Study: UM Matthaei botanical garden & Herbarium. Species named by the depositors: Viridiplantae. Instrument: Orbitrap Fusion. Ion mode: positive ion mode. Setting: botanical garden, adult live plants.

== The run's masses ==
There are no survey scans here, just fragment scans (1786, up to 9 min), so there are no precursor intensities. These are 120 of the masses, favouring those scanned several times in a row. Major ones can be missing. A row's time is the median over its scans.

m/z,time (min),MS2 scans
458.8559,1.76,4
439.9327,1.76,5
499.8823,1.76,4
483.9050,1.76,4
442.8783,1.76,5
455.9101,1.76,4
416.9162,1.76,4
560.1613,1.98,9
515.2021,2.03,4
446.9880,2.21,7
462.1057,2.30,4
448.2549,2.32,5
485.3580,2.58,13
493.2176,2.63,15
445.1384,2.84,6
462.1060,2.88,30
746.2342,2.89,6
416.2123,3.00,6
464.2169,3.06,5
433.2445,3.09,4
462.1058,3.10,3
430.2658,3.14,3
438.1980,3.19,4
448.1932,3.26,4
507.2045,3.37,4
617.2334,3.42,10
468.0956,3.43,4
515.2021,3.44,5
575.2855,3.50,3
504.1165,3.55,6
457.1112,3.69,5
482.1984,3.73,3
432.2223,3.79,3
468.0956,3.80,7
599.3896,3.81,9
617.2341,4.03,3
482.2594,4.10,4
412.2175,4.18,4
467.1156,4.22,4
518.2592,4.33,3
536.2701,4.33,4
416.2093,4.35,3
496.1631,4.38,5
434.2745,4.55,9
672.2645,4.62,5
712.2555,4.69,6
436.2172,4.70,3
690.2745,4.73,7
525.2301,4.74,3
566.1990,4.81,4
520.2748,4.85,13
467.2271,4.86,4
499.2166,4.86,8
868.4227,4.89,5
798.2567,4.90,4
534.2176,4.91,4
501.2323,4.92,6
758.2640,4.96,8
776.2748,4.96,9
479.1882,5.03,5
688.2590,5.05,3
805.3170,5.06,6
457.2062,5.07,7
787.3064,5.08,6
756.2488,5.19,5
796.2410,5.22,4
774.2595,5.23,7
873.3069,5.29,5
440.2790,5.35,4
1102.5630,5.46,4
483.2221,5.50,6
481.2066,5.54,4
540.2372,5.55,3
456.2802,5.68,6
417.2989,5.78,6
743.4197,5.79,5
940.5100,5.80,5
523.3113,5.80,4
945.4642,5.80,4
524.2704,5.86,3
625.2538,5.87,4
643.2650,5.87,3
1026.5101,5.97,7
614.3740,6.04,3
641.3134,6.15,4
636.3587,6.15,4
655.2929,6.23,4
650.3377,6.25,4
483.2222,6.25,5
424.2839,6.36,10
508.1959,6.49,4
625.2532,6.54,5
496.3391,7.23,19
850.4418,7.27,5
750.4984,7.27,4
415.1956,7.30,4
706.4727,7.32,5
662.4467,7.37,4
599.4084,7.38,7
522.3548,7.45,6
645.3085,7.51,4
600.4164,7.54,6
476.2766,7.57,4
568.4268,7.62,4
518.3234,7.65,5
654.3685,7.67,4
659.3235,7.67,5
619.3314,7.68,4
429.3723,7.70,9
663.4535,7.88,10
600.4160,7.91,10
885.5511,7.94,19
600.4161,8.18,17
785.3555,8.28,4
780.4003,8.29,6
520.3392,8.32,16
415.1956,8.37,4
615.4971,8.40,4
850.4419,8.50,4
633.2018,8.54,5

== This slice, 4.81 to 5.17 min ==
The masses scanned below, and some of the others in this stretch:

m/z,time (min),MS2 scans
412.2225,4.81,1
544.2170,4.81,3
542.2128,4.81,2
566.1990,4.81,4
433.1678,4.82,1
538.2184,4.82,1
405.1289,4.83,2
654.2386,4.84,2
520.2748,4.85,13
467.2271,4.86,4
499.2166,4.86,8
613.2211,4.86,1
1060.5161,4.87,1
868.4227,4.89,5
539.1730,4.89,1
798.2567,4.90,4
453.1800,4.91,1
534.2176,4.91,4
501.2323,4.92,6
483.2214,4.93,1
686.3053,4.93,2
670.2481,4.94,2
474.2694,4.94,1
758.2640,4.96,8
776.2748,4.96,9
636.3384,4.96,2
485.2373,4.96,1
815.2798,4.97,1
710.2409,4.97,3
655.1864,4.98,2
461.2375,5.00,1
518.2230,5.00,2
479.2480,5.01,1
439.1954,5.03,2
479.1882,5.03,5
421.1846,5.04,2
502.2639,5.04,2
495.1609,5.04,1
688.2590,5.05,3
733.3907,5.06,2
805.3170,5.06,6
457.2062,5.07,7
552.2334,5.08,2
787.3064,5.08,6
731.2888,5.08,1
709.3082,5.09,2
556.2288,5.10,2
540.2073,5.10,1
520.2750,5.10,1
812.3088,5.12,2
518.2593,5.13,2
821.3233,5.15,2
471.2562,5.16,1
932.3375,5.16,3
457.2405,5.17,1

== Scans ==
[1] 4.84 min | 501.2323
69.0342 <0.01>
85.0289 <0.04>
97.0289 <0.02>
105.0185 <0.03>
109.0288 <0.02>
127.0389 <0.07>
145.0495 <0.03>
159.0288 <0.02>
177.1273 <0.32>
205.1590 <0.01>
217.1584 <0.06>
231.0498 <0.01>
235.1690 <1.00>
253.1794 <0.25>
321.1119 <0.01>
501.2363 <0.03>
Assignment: Composition C24H37O11+; not identified further. Confidence 0.97.
Peak assignments:
- 85.0289 C4H5O2+
- 127.0389 C6H7O3+
- 177.1273 C12H17O+
- 217.1584 C15H21O+
- 235.1690 C15H23O2+
- 253.1794 C15H25O3+
- 501.2363 C24H37O11+ (precursor)

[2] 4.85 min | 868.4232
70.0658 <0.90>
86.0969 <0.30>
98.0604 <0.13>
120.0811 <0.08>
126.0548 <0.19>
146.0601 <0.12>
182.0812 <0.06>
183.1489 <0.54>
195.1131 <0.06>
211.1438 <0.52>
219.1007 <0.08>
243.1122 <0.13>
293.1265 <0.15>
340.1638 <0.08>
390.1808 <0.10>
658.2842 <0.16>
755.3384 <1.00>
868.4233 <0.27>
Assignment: Fragments with one fitting formula: 126.0548 C6H8NO2+, 120.0811 C8H10N+, 98.0604 C5H8NO+, 86.0969 C5H12N+. Often a marker: 86.0969 (leucine or isoleucine immonium); isomers are possible.

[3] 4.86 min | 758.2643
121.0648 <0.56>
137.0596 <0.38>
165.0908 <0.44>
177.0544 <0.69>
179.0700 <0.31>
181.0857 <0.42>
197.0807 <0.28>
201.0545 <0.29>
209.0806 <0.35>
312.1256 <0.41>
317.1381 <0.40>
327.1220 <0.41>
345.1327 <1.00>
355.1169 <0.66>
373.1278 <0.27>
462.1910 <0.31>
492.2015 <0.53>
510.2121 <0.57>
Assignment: C37H44NO16+; most likely C37H43NO16 as [M+H]+. No structure assigned. Confidence 0.75.
Peak assignments:
- 121.0648 C8H9O+
- 137.0596 C8H9O2+
- 165.0908 C10H13O2+
- 177.0544 C10H9O3+
- 179.0700 C10H11O3+
- 181.0857 C10H13O3+
- 197.0807 C10H13O4+
- 201.0545 C12H9O3+
- 209.0806 C11H13O4+
- 317.1381 C18H21O5+
- 327.1220 C19H19O5+
- 345.1327 C19H21O6+
- 355.1169 C20H19O6+
- 373.1278 C20H21O7+
- 462.1910 C27H28NO6+
- 492.2015 C28H30NO7+
- 510.2121 C28H32NO8+

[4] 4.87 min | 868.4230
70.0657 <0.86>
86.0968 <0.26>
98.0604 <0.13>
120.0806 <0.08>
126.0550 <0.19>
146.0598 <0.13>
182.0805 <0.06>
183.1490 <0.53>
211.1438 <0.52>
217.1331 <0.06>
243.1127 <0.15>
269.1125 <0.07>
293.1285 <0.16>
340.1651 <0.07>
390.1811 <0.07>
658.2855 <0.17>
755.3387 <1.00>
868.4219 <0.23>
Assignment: Fragments with one fitting formula: 126.0550 C6H8NO2+, 120.0806 C8H10N+, 98.0604 C5H8NO+, 86.0968 C5H12N+. Often a marker: 86.0968 (leucine or isoleucine immonium); isomers are possible.

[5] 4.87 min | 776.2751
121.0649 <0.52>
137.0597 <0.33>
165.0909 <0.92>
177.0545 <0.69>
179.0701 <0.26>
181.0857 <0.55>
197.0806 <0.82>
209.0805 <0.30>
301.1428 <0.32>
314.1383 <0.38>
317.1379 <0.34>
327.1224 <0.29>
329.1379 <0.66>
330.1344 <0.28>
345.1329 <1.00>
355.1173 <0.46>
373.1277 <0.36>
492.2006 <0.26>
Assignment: C37H46NO17+; most likely C37H45NO17 as [M+H]+. No structure assigned. A better scan would help confirm this. Confidence 0.72.
Peak assignments:
- 121.0649 C8H9O+
- 137.0597 C8H9O2+
- 165.0909 C10H13O2+
- 177.0545 C10H9O3+
- 179.0701 C10H11O3+
- 181.0857 C10H13O3+
- 197.0806 C10H13O4+
- 209.0805 C11H13O4+
- 301.1428 C18H21O4+
- 314.1383 C18H20NO4+
- 317.1379 C18H21O5+
- 327.1224 C19H19O5+
- 329.1379 C19H21O5+
- 330.1344 C18H20NO5+
- 345.1329 C19H21O6+
- 355.1173 C20H19O6+
- 373.1277 C20H21O7+
- 492.2006 C28H30NO7+

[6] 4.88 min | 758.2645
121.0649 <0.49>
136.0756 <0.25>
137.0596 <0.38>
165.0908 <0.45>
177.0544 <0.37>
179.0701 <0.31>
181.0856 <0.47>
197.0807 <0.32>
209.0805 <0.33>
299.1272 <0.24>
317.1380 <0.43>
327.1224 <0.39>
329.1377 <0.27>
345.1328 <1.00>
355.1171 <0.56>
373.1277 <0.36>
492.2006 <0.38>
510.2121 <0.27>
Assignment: Comes out with scan 5, and together they fit one molecule, C37H45NO17, as [M+H]+ there and [M+H-H2O]+ here. That would make the ion C37H44NO16+.
Peak assignments:
- 121.0649 C8H9O+
- 136.0756 C8H10NO+
- 137.0596 C8H9O2+
- 165.0908 C10H13O2+
- 177.0544 C10H9O3+
- 179.0701 C10H11O3+
- 181.0856 C10H13O3+
- 197.0807 C10H13O4+
- 209.0805 C11H13O4+
- 299.1272 C18H19O4+
- 317.1380 C18H21O5+
- 327.1224 C19H19O5+
- 329.1377 C19H21O5+
- 345.1328 C19H21O6+
- 355.1171 C20H19O6+
- 373.1277 C20H21O7+
- 492.2006 C28H30NO7+
- 510.2121 C28H32NO8+

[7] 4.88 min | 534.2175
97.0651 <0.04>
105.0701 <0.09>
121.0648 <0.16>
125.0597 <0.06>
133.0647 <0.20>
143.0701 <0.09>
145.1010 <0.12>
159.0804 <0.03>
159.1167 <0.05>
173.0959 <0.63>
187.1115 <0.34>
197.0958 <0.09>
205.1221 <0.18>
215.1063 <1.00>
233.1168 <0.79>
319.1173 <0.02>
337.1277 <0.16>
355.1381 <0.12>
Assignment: C23H36NO13+; most likely C23H32O13 as [M+NH4]+. No structure assigned. Confidence 1.00.
Peak assignments:
- 97.0651 C6H9O+
- 105.0701 C8H9+
- 121.0648 C8H9O+
- 125.0597 C7H9O2+
- 133.0647 C9H9O+
- 143.0701 C7H11O3+
- 145.1010 C11H13+
- 159.1167 C12H15+
- 173.0959 C12H13O+
- 187.1115 C13H15O+
- 197.0958 C14H13O+
- 205.1221 C13H17O2+
- 215.1063 C14H15O2+
- 233.1168 C14H17O3+
- 337.1277 C17H21O7+
- 355.1381 C17H23O8+

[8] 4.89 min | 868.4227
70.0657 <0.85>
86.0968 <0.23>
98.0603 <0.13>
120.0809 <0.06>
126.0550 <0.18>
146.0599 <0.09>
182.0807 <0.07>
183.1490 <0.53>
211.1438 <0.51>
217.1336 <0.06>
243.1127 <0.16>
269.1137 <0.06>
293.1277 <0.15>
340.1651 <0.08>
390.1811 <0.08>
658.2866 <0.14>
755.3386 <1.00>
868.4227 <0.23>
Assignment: Fragments with one fitting formula: 126.0550 C6H8NO2+, 120.0809 C8H10N+, 98.0603 C5H8NO+, 86.0968 C5H12N+. Often a marker: 86.0968 (leucine or isoleucine immonium); isomers are possible.

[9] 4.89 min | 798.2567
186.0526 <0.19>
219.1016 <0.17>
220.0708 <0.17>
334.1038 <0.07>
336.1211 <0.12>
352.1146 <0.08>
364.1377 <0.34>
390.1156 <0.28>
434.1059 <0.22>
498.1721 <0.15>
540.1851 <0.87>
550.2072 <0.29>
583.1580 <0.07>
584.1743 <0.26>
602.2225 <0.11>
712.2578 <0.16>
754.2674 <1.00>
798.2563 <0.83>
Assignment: Appears at about the same time as scan 5, and the two masses fit one molecule, C37H45NO17, as [M+H]+ there and [M+Na]+ here. That would make the ion C37H45NNaO17+.
Peak assignments:
- 186.0526 C9H9NNaO2+
- 219.1016 C13H15O3+
- 220.0708 C10H13NaO4+•
- 336.1211 C18H19NNaO4+
- 352.1146 C18H19NNaO5+
- 364.1377 C16H23NNaO7+
- 390.1156 C17H21NNaO8+
- 434.1059 C18H21NNaO10+
- 498.1721 C24H29NNaO9+
- 550.2072 C30H32NO9+
- 712.2578 C34H43NNaO14+
- 754.2674 C36H45NNaO15+
- 798.2563 C37H45NNaO17+ (precursor)

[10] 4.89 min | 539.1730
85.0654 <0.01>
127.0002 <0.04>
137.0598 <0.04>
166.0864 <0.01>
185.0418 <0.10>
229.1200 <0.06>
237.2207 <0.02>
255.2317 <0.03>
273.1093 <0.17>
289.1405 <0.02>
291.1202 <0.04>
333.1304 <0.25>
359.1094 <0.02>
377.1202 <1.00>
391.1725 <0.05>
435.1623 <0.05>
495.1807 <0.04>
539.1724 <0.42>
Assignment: Appears at about the same time as scan 7, and together they fit one molecule, C23H32O13, as [M+NH4]+ there and [M+Na]+ here. That would make the ion C23H32NaO13+.
Peak assignments:
- 127.0002 C3H4NaO4+
- 137.0598 C8H9O2+
- 185.0418 C6H10NaO5+
- 229.1200 C13H18NaO2+
- 273.1093 C14H18NaO4+
- 291.1202 C14H20NaO5+
- 333.1304 C16H22NaO6+
- 377.1202 C17H22NaO8+
- 391.1725 C19H28NaO7+
- 435.1623 C20H28NaO9+
- 539.1724 C23H32NaO13+ (precursor)

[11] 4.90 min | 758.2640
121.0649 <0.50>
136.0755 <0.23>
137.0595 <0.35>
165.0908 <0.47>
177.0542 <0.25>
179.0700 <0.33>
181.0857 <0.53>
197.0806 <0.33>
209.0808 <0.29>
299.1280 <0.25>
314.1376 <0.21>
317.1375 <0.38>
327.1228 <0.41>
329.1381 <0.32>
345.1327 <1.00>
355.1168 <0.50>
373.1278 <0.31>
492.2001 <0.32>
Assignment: Comes out with scan 5, and together they fit one molecule, C37H45NO17, as [M+H]+ there and [M+H-H2O]+ here. The ion is then C37H44NO16+.
Peak assignments:
- 121.0649 C8H9O+
- 136.0755 C8H10NO+
- 137.0595 C8H9O2+
- 165.0908 C10H13O2+
- 177.0542 C10H9O3+
- 179.0700 C10H11O3+
- 181.0857 C10H13O3+
- 197.0806 C10H13O4+
- 209.0808 C11H13O4+
- 299.1280 C18H19O4+
- 314.1376 C18H20NO4+
- 317.1375 C18H21O5+
- 327.1228 C19H19O5+
- 329.1381 C19H21O5+
- 345.1327 C19H21O6+
- 355.1168 C20H19O6+
- 373.1278 C20H21O7+
- 492.2001 C28H30NO7+

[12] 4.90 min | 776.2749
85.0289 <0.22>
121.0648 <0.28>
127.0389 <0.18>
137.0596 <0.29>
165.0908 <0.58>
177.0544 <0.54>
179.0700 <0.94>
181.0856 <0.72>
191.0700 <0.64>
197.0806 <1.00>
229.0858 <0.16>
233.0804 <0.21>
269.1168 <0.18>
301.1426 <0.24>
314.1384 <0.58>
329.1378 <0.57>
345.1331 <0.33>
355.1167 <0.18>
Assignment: C37H46NO17+; most likely C37H45NO17 as [M+H]+. No structure assigned. Confidence 0.77.
Peak assignments:
- 85.0289 C4H5O2+
- 121.0648 C8H9O+
- 127.0389 C6H7O3+
- 137.0596 C8H9O2+
- 165.0908 C10H13O2+
- 177.0544 C10H9O3+
- 179.0700 C10H11O3+
- 181.0856 C10H13O3+
- 191.0700 C11H11O3+
- 197.0806 C10H13O4+
- 229.0858 C14H13O3+
- 233.0804 C13H13O4+
- 269.1168 C17H17O3+
- 301.1426 C18H21O4+
- 314.1384 C18H20NO4+
- 329.1378 C19H21O5+
- 345.1331 C19H21O6+
- 355.1167 C20H19O6+

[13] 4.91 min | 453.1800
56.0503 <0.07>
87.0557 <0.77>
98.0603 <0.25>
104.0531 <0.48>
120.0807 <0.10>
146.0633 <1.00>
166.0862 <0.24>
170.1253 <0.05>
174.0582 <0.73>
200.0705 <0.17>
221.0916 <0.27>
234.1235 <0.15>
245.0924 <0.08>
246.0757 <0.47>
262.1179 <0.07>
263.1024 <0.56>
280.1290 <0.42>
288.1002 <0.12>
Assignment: C20H29N4O6S+; most likely C20H28N4O6S as [M+H]+. No structure assigned. Confidence 0.97. Likely class: Polypeptides.
Ranked candidates for C20H28N4O6S [M+H]+:
- CSCCC(NC(C)=O)C(=O)NC(CC(N)=O)C(=O)NC(Cc1ccccc1)C(=O)O (in silico) (23%)
- other (77%)
Peak assignments:
- 56.0503 C3H6N+
- 87.0557 C3H7N2O+
- 98.0603 C5H8NO+
- 104.0531 C4H10NS+
- 120.0807 C8H10N+
- 146.0633 C6H12NOS+
- 166.0862 C9H12NO2+
- 174.0582 C7H12NO2S+
- 221.0916 C11H13N2O3+
- 234.1235 C12H16N3O2+
- 245.0924 C13H13N2O3+
- 262.1179 C13H16N3O3+
- 263.1024 C13H15N2O4+
- 280.1290 C13H18N3O4+

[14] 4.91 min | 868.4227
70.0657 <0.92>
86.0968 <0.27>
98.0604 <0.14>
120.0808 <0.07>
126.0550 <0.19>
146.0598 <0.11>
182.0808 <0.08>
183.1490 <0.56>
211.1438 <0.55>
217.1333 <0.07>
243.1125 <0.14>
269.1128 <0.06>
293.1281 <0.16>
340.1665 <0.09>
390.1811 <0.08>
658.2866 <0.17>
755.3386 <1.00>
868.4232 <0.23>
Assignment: Fragments with one fitting formula: 126.0550 C6H8NO2+, 120.0808 C8H10N+, 98.0604 C5H8NO+, 86.0968 C5H12N+. Often a marker: 86.0968 (leucine or isoleucine immonium); isomers are possible.

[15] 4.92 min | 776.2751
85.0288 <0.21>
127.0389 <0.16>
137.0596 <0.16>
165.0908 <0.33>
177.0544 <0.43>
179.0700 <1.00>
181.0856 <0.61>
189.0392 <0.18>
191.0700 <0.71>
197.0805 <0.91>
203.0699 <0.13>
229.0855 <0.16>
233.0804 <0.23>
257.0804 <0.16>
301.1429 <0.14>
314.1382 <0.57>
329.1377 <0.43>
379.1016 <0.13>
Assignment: C37H46NO17+; most likely C37H45NO17 as [M+H]+. No structure assigned. Confidence 0.78.
Peak assignments:
- 85.0288 C4H5O2+
- 127.0389 C6H7O3+
- 137.0596 C8H9O2+
- 165.0908 C10H13O2+
- 177.0544 C10H9O3+
- 179.0700 C10H11O3+
- 181.0856 C10H13O3+
- 189.0392 C7H9O6+
- 191.0700 C11H11O3+
- 197.0805 C10H13O4+
- 203.0699 C12H11O3+
- 229.0855 C14H13O3+
- 233.0804 C13H13O4+
- 257.0804 C15H13O4+
- 301.1429 C18H21O4+
- 314.1382 C18H20NO4+
- 329.1377 C19H21O5+
- 379.1016 C18H19O9+

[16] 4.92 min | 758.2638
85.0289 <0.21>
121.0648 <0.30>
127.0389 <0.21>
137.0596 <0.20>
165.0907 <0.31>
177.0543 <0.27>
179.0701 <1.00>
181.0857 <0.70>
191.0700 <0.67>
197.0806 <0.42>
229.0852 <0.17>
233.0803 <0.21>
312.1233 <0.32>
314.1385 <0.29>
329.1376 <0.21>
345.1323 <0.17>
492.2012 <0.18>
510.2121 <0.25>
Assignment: Comes out with scan 5, and the two masses fit one molecule, C37H45NO17, as [M+H]+ there and [M+H-H2O]+ here. So this ion is probably C37H44NO16+.
Peak assignments:
- 85.0289 C4H5O2+
- 121.0648 C8H9O+
- 127.0389 C6H7O3+
- 137.0596 C8H9O2+
- 165.0907 C10H13O2+
- 177.0543 C10H9O3+
- 179.0701 C10H11O3+
- 181.0857 C10H13O3+
- 191.0700 C11H11O3+
- 197.0806 C10H13O4+
- 229.0852 C14H13O3+
- 233.0803 C13H13O4+
- 312.1233 C18H18NO4+
- 314.1385 C18H20NO4+
- 329.1376 C19H21O5+
- 345.1323 C19H21O6+
- 492.2012 C28H30NO7+
- 510.2121 C28H32NO8+

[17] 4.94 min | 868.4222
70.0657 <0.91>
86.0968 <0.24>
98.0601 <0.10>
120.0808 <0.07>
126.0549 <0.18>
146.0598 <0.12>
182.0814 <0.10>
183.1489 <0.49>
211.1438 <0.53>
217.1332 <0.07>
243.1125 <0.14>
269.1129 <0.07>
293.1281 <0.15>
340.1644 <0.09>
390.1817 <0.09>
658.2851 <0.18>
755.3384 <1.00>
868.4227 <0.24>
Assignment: Fragments with one fitting formula: 126.0549 C6H8NO2+, 120.0808 C8H10N+, 98.0601 C5H8NO+, 86.0968 C5H12N+. Often a marker: 86.0968 (leucine or isoleucine immonium); isomers are possible.

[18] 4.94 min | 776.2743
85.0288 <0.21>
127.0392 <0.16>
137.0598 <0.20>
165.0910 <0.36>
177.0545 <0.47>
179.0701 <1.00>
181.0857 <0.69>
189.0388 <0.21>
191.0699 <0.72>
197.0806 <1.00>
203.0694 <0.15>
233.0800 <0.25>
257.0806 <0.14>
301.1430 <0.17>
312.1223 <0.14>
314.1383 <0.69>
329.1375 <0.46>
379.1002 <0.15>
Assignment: C37H46NO17+; most likely C37H45NO17 as [M+H]+. No structure assigned. Confidence 0.78.
Peak assignments:
- 85.0288 C4H5O2+
- 127.0392 C6H7O3+
- 137.0598 C8H9O2+
- 165.0910 C10H13O2+
- 177.0545 C10H9O3+
- 179.0701 C10H11O3+
- 181.0857 C10H13O3+
- 189.0388 C7H9O6+
- 191.0699 C11H11O3+
- 197.0806 C10H13O4+
- 203.0694 C12H11O3+
- 233.0800 C13H13O4+
- 257.0806 C15H13O4+
- 301.1430 C18H21O4+
- 312.1223 C18H18NO4+
- 314.1383 C18H20NO4+
- 329.1375 C19H21O5+

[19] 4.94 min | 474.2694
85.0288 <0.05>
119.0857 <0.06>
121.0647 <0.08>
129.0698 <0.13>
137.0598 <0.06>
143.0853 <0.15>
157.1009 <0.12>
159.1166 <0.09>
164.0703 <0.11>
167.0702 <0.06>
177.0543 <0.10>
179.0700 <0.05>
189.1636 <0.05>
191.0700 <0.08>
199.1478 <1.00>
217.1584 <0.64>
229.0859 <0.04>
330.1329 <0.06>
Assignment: C23H40NO9+; most likely C23H36O9 as [M+NH4]+. No structure assigned. Confidence 0.94. Likely class: Prenol lipids.
Peak assignments:
- 85.0288 C4H5O2+
- 119.0857 C9H11+
- 121.0647 C8H9O+
- 129.0698 C10H9+
- 137.0598 C8H9O2+
- 143.0853 C11H11+
- 157.1009 C12H13+
- 159.1166 C12H15+
- 164.0703 C9H10NO2+
- 167.0702 C9H11O3+
- 177.0543 C10H9O3+
- 179.0700 C10H11O3+
- 189.1636 C14H21+
- 191.0700 C11H11O3+
- 199.1478 C15H19+
- 217.1584 C15H21O+
- 229.0859 C14H13O3+

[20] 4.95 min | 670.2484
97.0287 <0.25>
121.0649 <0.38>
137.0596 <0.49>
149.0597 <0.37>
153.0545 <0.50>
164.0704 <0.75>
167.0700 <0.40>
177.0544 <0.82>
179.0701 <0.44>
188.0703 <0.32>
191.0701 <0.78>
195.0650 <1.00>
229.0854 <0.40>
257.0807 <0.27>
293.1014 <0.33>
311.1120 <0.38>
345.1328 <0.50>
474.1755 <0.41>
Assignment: Ion formula probably C34H40NO13+. This ion alone may not settle the call. Confidence 0.65.
Peak assignments:
- 97.0287 C5H5O2+
- 121.0649 C8H9O+
- 137.0596 C8H9O2+
- 149.0597 C9H9O2+
- 153.0545 C8H9O3+
- 164.0704 C9H10NO2+
- 167.0700 C9H11O3+
- 177.0544 C10H9O3+
- 179.0701 C10H11O3+
- 188.0703 C11H10NO2+
- 191.0701 C11H11O3+
- 195.0650 C10H11O4+
- 229.0854 C14H13O3+
- 257.0807 C15H13O4+
- 293.1014 C15H17O6+
- 311.1120 C15H19O7+
- 345.1328 C19H21O6+
- 474.1755 C24H28NO9+

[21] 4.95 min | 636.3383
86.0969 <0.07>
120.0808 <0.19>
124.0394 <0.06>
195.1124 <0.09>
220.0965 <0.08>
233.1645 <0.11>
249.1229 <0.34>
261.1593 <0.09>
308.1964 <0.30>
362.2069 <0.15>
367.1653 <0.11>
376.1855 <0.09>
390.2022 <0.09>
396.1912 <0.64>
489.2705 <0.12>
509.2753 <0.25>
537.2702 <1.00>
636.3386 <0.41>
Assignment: C34H46N5O7+; most likely C34H45N5O7 as [M+H]+. No structure assigned. Confidence 0.99.
Ranked candidates for C34H45N5O7 [M+H]+:
- CCC(C)C1NC(=O)C2C(CCN2C(=O)C(N)C(C)C)Oc2ccc(cc2)CC(C(=O)O)NC(=O)C(Cc2ccccc2)NC1=O (43%)
- other (57%)
Peak assignments:
- 86.0969 C5H12N+
- 120.0808 C8H10N+
- 124.0394 C6H6NO2+
- 195.1124 C10H15N2O2+
- 220.0965 C12H14NO3+
- 233.1645 C14H21N2O+
- 249.1229 C13H17N2O3+
- 261.1593 C15H21N2O2+
- 308.1964 C16H26N3O3+
- 362.2069 C19H28N3O4+
- 367.1653 C21H23N2O4+
- 376.1855 C19H26N3O5+
- 390.2022 C20H28N3O5+
- 396.1912 C22H26N3O4+
- 489.2705 C25H37N4O6+
- 509.2753 C28H37N4O5+
- 537.2702 C29H37N4O6+
- 636.3386 C34H46N5O7+ (precursor)

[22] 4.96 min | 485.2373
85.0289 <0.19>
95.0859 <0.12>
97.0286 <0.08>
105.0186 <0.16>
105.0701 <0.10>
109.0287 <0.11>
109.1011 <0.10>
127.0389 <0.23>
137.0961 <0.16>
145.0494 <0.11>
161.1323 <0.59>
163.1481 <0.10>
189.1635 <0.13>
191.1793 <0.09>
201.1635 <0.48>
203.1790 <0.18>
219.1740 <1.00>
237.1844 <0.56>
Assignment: C24H37O10+; most likely C24H36O10 as [M+H]+. No structure assigned. Confidence 0.78.
Peak assignments:
- 85.0289 C4H5O2+
- 95.0859 C7H11+
- 97.0286 C5H5O2+
- 105.0186 C3H5O4+
- 105.0701 C8H9+
- 109.0287 C6H5O2+
- 109.1011 C8H13+
- 127.0389 C6H7O3+
- 137.0961 C9H13O+
- 145.0494 C6H9O4+
- 161.1323 C12H17+
- 163.1481 C12H19+
- 189.1635 C14H21+
- 191.1793 C14H23+
- 201.1635 C15H21+
- 203.1790 C15H23+
- 219.1740 C15H23O+
- 237.1844 C15H25O2+

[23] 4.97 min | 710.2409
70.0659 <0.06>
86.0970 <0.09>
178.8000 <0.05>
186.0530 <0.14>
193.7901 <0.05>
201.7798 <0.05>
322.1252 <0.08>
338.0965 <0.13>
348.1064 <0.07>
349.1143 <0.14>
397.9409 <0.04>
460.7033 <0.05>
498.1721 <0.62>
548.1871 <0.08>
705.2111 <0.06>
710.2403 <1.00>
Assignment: Ion formula probably C34H41NNaO14+. This ion alone may not settle the call. Confidence 0.73.
Peak assignments:
- 70.0659 C4H8N+
- 86.0970 C5H12N+
- 186.0530 C9H9NNaO2+
- 322.1252 C14H21NNaO6+
- 348.1064 C15H19NNaO7+
- 349.1143 C15H20NNaO7+•
- 498.1721 C24H29NNaO9+
- 710.2403 C34H41NNaO14+ (precursor)

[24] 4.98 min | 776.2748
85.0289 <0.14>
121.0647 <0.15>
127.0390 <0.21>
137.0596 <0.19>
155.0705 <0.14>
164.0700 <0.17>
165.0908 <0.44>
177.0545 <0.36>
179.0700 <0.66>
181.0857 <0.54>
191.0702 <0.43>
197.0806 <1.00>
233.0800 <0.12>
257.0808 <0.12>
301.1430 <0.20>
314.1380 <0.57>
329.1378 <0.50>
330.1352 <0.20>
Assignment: C37H46NO17+; most likely C37H45NO17 as [M+H]+. No structure assigned. Confidence 0.77.
Peak assignments:
- 85.0289 C4H5O2+
- 121.0647 C8H9O+
- 127.0390 C6H7O3+
- 137.0596 C8H9O2+
- 155.0705 C8H11O3+
- 164.0700 C9H10NO2+
- 165.0908 C10H13O2+
- 177.0545 C10H9O3+
- 179.0700 C10H11O3+
- 181.0857 C10H13O3+
- 191.0702 C11H11O3+
- 197.0806 C10H13O4+
- 233.0800 C13H13O4+
- 257.0808 C15H13O4+
- 301.1430 C18H21O4+
- 314.1380 C18H20NO4+
- 329.1378 C19H21O5+

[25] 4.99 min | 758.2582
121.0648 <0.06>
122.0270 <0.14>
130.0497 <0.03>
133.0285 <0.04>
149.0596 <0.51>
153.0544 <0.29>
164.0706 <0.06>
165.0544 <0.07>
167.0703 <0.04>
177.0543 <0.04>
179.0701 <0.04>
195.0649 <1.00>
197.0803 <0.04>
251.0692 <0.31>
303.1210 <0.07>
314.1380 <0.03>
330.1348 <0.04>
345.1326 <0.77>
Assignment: Appears at about the same time as scan 5, and together they fit one molecule, C37H45NO17, as [M+H]+ there and [M+H-H2O]+ here. From this scan alone: Ion formula probably C36H44N3O13S+. Confidence 0.52.
Peak assignments:
- 121.0648 C8H9O+
- 122.0270 C3H8NO2S+
- 149.0596 C9H9O2+
- 153.0544 C8H9O3+
- 164.0706 C9H10NO2+
- 165.0544 C9H9O3+
- 167.0703 C9H11O3+
- 195.0649 C10H11O4+
- 251.0692 C8H15N2O5S+
- 303.1210 C21H19S+

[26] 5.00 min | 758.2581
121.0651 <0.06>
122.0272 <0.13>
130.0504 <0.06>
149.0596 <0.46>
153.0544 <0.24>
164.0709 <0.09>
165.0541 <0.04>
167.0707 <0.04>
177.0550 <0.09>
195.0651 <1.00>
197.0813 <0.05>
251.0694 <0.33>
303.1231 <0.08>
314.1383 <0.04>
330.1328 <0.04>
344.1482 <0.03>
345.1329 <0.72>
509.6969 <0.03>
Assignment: Comes out with scan 5, and together they fit one molecule, C37H45NO17, as [M+H]+ there and [M+H-H2O]+ here. From this scan alone: Ion formula probably C36H44N3O13S+. Confidence 0.52.
Peak assignments:
- 121.0651 C8H9O+
- 122.0272 C3H8NO2S+
- 130.0504 C5H8NO3+
- 149.0596 C9H9O2+
- 153.0544 C8H9O3+
- 164.0709 C9H10NO2+
- 177.0550 C10H9O3+
- 195.0651 C10H11O4+
- 197.0813 C10H13O4+
- 303.1231 C17H19O5+

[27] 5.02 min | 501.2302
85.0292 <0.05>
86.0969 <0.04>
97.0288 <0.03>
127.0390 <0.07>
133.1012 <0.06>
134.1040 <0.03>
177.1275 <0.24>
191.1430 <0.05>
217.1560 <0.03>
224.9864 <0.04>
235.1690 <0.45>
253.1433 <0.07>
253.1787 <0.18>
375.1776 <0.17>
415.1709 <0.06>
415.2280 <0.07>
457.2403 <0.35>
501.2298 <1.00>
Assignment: Ion formula probably C22H38NaO11+. A better scan would help confirm this. Confidence 0.89.
Peak assignments:
- 85.0292 C4H5O2+
- 97.0288 C5H5O2+
- 127.0390 C6H7O3+
- 133.1012 C10H13+
- 177.1275 C12H17O+
- 191.1430 C13H19O+
- 217.1560 C13H22NaO+
- 235.1690 C15H23O2+
- 253.1433 C14H21O4+
- 457.2403 C21H38NaO9+
- 501.2298 C22H38NaO11+ (precursor)

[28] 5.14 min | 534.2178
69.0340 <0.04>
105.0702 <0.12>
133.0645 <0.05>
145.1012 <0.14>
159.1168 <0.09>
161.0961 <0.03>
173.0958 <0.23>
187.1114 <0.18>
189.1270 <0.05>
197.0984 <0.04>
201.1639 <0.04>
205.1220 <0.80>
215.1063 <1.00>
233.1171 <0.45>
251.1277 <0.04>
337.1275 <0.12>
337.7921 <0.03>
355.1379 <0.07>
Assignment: C23H36NO13+; most likely C23H32O13 as [M+NH4]+. No structure assigned. Confidence 0.95.
Peak assignments:
- 105.0702 C8H9+
- 133.0645 C9H9O+
- 145.1012 C11H13+
- 159.1168 C12H15+
- 173.0958 C12H13O+
- 187.1114 C13H15O+
- 189.1270 C13H17O+
- 205.1220 C13H17O2+
- 215.1063 C14H15O2+
- 233.1171 C14H17O3+
- 337.1275 C17H21O7+
- 355.1379 C17H23O8+

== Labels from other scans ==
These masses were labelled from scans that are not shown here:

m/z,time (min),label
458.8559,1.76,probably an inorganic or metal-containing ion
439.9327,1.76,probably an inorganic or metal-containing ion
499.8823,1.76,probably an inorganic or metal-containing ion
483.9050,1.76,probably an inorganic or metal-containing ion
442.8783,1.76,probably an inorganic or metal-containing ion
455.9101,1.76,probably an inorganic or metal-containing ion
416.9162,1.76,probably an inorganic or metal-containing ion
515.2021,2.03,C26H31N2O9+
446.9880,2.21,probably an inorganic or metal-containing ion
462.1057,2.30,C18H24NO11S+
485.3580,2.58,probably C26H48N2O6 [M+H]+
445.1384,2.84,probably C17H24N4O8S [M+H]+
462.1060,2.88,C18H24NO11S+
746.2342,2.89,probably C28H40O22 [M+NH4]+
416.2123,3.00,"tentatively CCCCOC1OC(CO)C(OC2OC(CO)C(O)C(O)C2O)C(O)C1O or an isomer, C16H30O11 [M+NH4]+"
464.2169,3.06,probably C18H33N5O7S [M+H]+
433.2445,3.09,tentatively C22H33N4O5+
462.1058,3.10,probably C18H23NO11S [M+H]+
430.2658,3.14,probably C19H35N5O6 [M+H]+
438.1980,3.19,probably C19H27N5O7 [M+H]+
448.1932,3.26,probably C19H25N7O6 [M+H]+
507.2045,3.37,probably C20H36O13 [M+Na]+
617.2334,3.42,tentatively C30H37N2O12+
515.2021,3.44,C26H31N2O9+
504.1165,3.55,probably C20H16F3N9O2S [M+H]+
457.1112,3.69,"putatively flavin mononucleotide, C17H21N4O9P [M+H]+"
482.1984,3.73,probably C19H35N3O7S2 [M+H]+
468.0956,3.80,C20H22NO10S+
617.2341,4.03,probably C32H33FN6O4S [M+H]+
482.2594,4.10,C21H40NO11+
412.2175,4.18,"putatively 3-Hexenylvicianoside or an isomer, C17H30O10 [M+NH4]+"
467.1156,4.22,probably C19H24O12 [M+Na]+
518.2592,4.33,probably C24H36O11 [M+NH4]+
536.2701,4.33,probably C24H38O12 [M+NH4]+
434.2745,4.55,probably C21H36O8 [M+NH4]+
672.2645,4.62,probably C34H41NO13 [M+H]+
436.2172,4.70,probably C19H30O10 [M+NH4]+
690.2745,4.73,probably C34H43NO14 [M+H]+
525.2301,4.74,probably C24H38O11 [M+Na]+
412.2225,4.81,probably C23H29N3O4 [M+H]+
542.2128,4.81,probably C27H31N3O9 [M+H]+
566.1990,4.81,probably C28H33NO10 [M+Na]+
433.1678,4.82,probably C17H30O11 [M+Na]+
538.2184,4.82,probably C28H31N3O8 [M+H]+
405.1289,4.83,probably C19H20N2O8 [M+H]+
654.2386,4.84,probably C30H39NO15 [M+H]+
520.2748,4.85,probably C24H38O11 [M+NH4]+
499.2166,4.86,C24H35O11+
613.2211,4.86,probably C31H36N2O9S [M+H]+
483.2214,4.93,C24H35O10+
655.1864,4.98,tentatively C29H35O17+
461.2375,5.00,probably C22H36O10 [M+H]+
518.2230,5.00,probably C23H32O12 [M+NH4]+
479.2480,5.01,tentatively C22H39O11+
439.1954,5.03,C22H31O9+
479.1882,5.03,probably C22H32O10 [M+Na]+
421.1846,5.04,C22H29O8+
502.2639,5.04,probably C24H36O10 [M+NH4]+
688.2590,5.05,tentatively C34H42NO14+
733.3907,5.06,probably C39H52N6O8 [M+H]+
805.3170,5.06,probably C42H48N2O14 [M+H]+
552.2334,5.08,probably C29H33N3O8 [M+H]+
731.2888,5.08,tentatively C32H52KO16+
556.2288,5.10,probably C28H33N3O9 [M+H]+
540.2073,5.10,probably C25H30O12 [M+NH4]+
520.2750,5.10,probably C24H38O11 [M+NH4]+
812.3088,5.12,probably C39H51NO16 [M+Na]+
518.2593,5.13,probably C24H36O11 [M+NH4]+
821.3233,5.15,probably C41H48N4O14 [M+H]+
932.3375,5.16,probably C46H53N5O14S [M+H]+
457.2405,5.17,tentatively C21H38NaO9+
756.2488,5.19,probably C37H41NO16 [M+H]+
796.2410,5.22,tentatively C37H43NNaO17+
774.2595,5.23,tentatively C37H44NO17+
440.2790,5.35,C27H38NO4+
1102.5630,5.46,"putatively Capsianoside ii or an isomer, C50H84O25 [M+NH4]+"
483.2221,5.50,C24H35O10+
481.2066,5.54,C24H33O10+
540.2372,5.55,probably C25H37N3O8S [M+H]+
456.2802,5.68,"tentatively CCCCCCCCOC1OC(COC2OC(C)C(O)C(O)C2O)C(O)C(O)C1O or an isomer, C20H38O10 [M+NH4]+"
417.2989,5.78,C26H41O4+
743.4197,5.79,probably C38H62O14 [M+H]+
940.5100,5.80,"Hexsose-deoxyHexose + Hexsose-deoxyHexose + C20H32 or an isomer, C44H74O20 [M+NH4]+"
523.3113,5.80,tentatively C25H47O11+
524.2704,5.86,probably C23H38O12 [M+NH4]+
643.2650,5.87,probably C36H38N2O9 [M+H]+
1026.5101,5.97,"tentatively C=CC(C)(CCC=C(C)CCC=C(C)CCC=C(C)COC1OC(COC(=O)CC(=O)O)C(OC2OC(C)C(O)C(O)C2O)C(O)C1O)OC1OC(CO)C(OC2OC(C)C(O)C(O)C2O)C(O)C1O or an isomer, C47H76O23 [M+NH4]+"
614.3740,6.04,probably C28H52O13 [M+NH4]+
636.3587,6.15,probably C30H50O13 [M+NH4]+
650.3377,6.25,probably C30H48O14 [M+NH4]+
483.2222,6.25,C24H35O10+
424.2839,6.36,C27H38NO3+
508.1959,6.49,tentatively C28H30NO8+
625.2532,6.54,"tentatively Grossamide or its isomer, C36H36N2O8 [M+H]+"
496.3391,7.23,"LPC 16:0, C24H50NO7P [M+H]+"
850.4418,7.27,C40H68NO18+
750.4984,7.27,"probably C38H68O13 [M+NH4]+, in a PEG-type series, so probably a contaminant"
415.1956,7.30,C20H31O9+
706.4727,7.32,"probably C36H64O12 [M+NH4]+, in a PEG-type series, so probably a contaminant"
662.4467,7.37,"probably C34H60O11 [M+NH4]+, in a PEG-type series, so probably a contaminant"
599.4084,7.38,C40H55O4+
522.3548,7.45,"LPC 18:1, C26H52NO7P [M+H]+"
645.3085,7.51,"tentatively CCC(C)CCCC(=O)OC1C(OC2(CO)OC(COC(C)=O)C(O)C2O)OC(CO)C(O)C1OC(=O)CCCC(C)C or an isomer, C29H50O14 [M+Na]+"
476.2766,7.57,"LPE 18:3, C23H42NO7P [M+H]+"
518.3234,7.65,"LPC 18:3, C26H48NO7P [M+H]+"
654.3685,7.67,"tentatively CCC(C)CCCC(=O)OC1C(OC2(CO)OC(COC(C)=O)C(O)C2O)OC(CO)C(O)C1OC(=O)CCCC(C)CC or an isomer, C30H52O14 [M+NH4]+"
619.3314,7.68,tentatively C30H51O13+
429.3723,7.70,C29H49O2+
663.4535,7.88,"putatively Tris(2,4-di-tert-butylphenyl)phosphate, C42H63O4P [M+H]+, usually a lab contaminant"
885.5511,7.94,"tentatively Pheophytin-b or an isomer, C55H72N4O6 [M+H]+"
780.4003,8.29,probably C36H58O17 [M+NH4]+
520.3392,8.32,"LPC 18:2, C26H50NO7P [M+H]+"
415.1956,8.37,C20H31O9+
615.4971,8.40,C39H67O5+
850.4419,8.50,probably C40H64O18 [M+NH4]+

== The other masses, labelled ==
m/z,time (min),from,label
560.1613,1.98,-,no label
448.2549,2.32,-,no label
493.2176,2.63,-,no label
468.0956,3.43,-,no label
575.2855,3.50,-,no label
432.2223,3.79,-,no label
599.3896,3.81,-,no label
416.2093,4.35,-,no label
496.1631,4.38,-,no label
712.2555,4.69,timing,probably [M+Na]+ of the molecule that gives 690.2745 (C34H43NO14)
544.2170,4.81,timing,probably [M+H]+ of the molecule that gives 566.1990 (C28H33NO10)
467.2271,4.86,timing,probably [M+H-2H2O]+ of the molecule that gives 520.2748 (C24H38O11)
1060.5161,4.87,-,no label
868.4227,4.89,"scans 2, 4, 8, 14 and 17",no label
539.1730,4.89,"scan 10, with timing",probably [M+Na]+ of the molecule that gives 534.2176 (C23H32O13)
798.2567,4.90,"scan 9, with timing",probably [M+Na]+ of the molecule that gives 776.2748 (C37H45NO17)
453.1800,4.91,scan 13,probably C20H28N4O6S [M+H]+
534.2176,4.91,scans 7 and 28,probably C23H32O13 [M+NH4]+
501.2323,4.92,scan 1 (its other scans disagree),C24H37O11+
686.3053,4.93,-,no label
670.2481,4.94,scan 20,tentatively C34H40NO13+
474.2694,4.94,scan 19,probably C23H36O9 [M+NH4]+
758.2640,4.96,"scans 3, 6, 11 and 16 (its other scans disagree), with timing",probably [M+H-H2O]+ of the molecule that gives 776.2748 (C37H45NO17)
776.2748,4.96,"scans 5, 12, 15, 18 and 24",probably C37H45NO17 [M+H]+
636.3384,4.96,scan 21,probably C34H45N5O7 [M+H]+
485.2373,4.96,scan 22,probably C24H36O10 [M+H]+
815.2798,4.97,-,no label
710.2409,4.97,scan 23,tentatively C34H41NNaO14+
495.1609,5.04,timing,probably [M+K]+ of the molecule that gives 479.1882 (C22H32O10)
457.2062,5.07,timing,probably [M+H]+ of the molecule that gives 479.1882 (C22H32O10)
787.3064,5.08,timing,probably [M+H-H2O]+ of the molecule that gives 805.3170 (C42H48N2O14)
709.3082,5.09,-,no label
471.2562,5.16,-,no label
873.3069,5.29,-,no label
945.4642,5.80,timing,probably [M+Na]+ of the molecule that gives 940.5100 (C44H74O20)
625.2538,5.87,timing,probably [M+H-H2O]+ of the molecule that gives 643.2650 (C36H38N2O9)
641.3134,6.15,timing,probably [M+Na]+ of the molecule that gives 636.3587 (C30H50O13)
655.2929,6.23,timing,probably [M+Na]+ of the molecule that gives 650.3377 (C30H48O14)
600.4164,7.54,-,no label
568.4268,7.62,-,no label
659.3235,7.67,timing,probably [M+Na]+ of the molecule that gives 654.3685 (C30H52O14)
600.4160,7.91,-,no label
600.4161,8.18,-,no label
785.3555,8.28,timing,probably [M+Na]+ of the molecule that gives 780.4003 (C36H58O17)
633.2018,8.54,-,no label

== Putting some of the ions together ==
- At 4.73 min, 2 masses probably come from one molecule, C34H43NO14: 690.2745 [M+H]+ and 712.2555 [M+Na]+.
- At 4.81 min, 2 masses probably come from one molecule, C28H33NO10: 566.1990 [M+Na]+ and 544.2170 [M+H]+.
- At 4.85 min, 2 masses probably come from one molecule, C24H38O11: 520.2748 [M+NH4]+ and 467.2271 [M+H-2H2O]+.
- At 4.91 min, 2 masses probably come from one molecule, C23H32O13: 534.2176 [M+NH4]+ and 539.1730 [M+Na]+.
- At 4.96 min, 3 masses probably come from one molecule, C37H45NO17: 776.2748 [M+H]+, 798.2567 [M+Na]+ and 758.2640 [M+H-H2O]+.
- At 5.03 min, 3 masses probably come from one molecule, C22H32O10: 479.1882 [M+Na]+, 457.2062 [M+H]+ and 495.1609 [M+K]+.
- At 5.06 min, 2 masses probably come from one molecule, C42H48N2O14: 805.3170 [M+H]+ and 787.3064 [M+H-H2O]+.
- At 5.80 min, 2 masses probably come from one molecule, Hexsose-deoxyHexose + Hexsose-deoxyHexose + C20H32 or an isomer (C44H74O20): 940.5100 [M+NH4]+ and 945.4642 [M+Na]+.
- At 5.87 min, 2 masses probably come from one molecule, C36H38N2O9: 643.2650 [M+H]+ and 625.2538 [M+H-H2O]+.
- At 6.15 min, 2 masses probably come from one molecule, C30H50O13: 636.3587 [M+NH4]+ and 641.3134 [M+Na]+.
- At 6.25 min, 2 masses probably come from one molecule, C30H48O14: 650.3377 [M+NH4]+ and 655.2929 [M+Na]+.
- At 7.67 min, 2 masses probably come from one molecule, tentatively CCC(C)CCCC(=O)OC1C(OC2(CO)OC(COC(C)=O)C(O)C2O)OC(CO)C(O)C1OC(=O)CCCC(C)CC or an isomer (C30H52O14): 654.3685 [M+NH4]+ and 659.3235 [M+Na]+.
- At 8.29 min, 2 masses probably come from one molecule, C36H58O17: 780.4003 [M+NH4]+ and 785.3555 [M+Na]+.